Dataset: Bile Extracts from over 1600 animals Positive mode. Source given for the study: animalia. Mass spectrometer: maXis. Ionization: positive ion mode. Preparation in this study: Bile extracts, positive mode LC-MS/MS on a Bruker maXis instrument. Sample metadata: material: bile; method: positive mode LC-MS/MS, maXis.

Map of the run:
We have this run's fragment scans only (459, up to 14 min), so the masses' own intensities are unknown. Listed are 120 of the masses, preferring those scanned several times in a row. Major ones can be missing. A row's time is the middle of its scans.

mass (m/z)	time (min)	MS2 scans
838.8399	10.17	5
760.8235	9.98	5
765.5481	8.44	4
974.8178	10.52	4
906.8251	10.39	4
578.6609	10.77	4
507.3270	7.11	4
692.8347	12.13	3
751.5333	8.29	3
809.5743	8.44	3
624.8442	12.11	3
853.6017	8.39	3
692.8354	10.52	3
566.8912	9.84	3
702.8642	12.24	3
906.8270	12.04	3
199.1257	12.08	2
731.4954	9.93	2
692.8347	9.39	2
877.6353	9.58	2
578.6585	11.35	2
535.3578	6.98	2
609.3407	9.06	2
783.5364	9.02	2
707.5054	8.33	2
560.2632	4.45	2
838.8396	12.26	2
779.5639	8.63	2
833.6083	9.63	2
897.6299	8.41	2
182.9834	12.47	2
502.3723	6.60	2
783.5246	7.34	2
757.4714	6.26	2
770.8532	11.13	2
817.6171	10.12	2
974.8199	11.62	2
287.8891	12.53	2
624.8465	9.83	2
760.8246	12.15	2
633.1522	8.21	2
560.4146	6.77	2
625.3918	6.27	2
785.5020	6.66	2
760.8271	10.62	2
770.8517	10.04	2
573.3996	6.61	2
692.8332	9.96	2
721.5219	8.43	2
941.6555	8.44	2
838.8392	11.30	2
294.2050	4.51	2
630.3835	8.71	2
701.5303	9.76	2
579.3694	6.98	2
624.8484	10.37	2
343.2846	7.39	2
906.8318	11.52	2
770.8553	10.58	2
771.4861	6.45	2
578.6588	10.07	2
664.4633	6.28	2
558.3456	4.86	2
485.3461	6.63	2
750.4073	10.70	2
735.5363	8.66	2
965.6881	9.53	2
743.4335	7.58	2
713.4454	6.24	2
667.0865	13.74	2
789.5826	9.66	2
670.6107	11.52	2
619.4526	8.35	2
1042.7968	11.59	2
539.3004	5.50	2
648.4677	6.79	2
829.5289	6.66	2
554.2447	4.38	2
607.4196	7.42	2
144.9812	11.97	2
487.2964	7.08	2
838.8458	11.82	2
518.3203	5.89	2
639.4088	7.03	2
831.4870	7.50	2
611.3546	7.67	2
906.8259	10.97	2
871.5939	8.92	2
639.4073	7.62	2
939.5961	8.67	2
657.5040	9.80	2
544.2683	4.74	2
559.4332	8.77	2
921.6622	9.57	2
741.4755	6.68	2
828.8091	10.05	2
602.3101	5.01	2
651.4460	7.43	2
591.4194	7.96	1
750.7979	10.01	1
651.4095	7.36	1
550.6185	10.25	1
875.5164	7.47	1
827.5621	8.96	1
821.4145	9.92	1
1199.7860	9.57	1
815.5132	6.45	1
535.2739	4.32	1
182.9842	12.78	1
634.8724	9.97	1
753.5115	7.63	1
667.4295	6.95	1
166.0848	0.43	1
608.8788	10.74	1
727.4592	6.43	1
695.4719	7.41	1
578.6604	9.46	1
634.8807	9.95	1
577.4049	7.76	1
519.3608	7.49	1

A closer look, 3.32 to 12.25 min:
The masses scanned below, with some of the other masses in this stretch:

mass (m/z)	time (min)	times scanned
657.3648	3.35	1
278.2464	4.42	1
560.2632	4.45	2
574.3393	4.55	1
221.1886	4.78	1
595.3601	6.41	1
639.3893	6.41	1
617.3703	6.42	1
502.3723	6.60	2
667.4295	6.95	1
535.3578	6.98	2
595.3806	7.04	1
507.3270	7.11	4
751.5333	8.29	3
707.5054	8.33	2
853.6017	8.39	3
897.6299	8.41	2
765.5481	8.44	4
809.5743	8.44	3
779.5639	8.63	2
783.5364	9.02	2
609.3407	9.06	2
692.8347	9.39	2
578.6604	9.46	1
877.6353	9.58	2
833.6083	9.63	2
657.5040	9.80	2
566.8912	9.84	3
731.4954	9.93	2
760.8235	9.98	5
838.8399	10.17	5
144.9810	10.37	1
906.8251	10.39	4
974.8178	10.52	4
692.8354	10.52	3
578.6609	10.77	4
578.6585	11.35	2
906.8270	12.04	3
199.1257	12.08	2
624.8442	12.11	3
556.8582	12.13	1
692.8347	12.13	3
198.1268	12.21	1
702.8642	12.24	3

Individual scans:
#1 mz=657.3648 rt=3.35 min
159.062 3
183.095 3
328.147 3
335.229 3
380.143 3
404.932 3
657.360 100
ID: Ion formula C28H58NaO15+; adduct and structure open. Another ion of the same compound would help confirm this.

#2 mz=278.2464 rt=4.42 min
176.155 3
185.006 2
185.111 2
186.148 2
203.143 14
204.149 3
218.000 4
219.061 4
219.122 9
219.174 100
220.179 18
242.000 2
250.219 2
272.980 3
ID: Precursor loses C3H9N to 219.174. Tentative formulas, best first: C18H32NO+ 0.13.

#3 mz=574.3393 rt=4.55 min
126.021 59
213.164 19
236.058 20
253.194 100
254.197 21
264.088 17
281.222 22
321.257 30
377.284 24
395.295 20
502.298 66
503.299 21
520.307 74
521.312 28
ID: Level 2: C29H51NO8S | [M+H]+ | CC(CCC(O)C(C)C(=O)NCCS(=O)(=O)O)C1CCC2C3C(O)CC4CC(O)CCC4(C)C3CC(O)C12C No standard was run, so an isomer is possible.
Peak formulas, by exact mass:
126.021 C2H8NO3S+
213.164 C16H21+
236.058 C8H14NO5S+
253.194 C19H25+
502.298 C29H44NO4S+
520.307 C29H46NO5S+ (loss of 3 H2O)

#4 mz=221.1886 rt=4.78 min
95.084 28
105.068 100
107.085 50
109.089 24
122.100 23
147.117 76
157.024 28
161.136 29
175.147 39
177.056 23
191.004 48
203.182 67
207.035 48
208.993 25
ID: Ion formula probably C15H25O+. Much of the strong signal is not assigned to this ion.

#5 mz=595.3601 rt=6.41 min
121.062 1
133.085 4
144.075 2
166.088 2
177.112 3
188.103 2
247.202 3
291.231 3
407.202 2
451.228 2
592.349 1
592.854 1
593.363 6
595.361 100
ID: Ion formula probably C33H53O9+. What was isolated is the M+2 isotope of that ion. (p = 0.57)

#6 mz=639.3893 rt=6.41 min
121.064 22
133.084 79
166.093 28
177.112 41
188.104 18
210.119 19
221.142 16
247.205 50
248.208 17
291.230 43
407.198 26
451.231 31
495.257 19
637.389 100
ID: Ion formula probably C36H56NaO8+. This scan alone may not settle the call. (p = 0.89).
Peak formulas, by exact mass:
121.064 C8H9O+

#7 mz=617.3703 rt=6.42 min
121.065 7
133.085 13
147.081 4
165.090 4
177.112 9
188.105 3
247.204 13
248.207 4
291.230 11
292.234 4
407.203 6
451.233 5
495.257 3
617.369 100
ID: Ion formula probably C33H54NaO9+. This scan alone may not settle the call. (p = 0.72).
Peak formulas, by exact mass:
121.065 C8H9O+
147.081 C10H11O+
617.369 C33H54NaO9+ (precursor)

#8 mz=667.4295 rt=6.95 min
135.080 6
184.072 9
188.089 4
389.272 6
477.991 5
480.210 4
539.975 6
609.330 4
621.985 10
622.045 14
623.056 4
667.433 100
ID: Ion formula probably C33H65NO10P+. What was isolated is the M+1 isotope of that ion.

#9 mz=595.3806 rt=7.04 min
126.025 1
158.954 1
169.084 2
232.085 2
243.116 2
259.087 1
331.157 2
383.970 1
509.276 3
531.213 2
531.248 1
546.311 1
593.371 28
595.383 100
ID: Ion formula probably C31H56NaO9+. Another ion of the same compound would help confirm this.

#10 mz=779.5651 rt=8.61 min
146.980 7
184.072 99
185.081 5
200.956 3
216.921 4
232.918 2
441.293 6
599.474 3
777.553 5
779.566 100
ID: Tentatively the lipid SM 39:6;O3 (C44H79N2O7P, [M+H]+). (p = 0.59).
Peak formulas, by exact mass:
184.072 C5H15NO4P+
185.081 C9H13O4+
779.566 C44H80N2O7P+ (precursor)

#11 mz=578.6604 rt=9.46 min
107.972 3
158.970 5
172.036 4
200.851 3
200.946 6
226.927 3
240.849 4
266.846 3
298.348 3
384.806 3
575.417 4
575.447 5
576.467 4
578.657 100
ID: Ion formula probably C40H84N+. This scan alone may not settle the call.

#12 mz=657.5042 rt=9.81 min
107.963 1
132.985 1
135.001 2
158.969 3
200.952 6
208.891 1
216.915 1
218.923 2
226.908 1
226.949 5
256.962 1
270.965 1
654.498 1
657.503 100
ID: Ion formula probably C39H70NaO6+. This scan alone may not settle the call.

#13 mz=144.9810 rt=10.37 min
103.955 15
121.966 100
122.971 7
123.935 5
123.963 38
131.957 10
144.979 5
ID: Likely inorganic or metal-containing ion. (p = 0.80)

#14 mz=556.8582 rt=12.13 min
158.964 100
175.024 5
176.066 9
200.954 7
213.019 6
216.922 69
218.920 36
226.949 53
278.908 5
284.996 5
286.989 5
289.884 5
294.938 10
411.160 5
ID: Likely inorganic or metal-containing ion. (p = 0.80)

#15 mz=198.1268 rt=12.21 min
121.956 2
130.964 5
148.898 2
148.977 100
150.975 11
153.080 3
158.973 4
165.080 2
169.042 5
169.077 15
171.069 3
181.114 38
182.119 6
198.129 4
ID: Ion formula probably C14H16N+. Another ion of the same compound would help confirm this. Much of the strong signal is not assigned to this ion.

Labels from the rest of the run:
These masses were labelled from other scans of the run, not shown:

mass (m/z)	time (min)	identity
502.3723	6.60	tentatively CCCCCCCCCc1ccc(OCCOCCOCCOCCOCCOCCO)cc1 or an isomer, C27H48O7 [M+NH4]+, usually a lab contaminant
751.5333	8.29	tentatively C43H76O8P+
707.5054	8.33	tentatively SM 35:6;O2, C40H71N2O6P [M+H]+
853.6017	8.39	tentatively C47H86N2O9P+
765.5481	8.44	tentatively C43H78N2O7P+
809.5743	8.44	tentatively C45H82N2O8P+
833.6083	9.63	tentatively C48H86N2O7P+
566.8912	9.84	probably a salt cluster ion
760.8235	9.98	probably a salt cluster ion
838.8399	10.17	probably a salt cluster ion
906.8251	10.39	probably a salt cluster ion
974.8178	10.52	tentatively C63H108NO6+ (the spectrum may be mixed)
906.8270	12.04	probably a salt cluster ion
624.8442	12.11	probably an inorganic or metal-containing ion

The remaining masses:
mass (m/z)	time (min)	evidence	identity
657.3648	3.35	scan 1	probably C28H58NaO15+
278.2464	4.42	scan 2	unknown
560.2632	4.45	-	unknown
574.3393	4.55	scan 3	putatively CC(CCC(O)C(C)C(=O)NCCS(=O)(=O)O)C1CCC2C3C(O)CC4CC(O)CCC4(C)C3CC(O)C12C, C29H51NO8S [M+H]+
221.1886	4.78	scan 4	tentatively C15H25O+ (the spectrum may be mixed)
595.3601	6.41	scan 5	perhaps an isotope peak of C33H53O9+
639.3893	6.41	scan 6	tentatively C36H56NaO8+
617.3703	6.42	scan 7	tentatively C33H54NaO9+
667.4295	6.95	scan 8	perhaps an isotope peak of C33H65NO10P+
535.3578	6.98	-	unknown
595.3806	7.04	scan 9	tentatively C31H56NaO9+, in a PEG-type series, so probably a contaminant
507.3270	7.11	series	probably a PEG-type polymer or detergent, in a series 44.026 Da apart in neutral mass
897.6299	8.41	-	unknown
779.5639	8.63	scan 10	tentatively SM 39:6;O3, C44H79N2O7P [M+H]+
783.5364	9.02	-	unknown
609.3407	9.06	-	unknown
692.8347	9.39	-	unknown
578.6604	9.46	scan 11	tentatively C40H84N+
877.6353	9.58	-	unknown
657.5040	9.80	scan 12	tentatively C39H70NaO6+
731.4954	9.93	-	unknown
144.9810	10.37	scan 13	probably an inorganic or metal-containing ion
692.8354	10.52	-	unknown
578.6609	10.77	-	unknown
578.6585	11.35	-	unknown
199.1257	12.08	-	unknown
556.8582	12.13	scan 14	probably an inorganic or metal-containing ion
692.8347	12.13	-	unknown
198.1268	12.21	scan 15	tentatively C14H16N+ (the spectrum may be mixed)
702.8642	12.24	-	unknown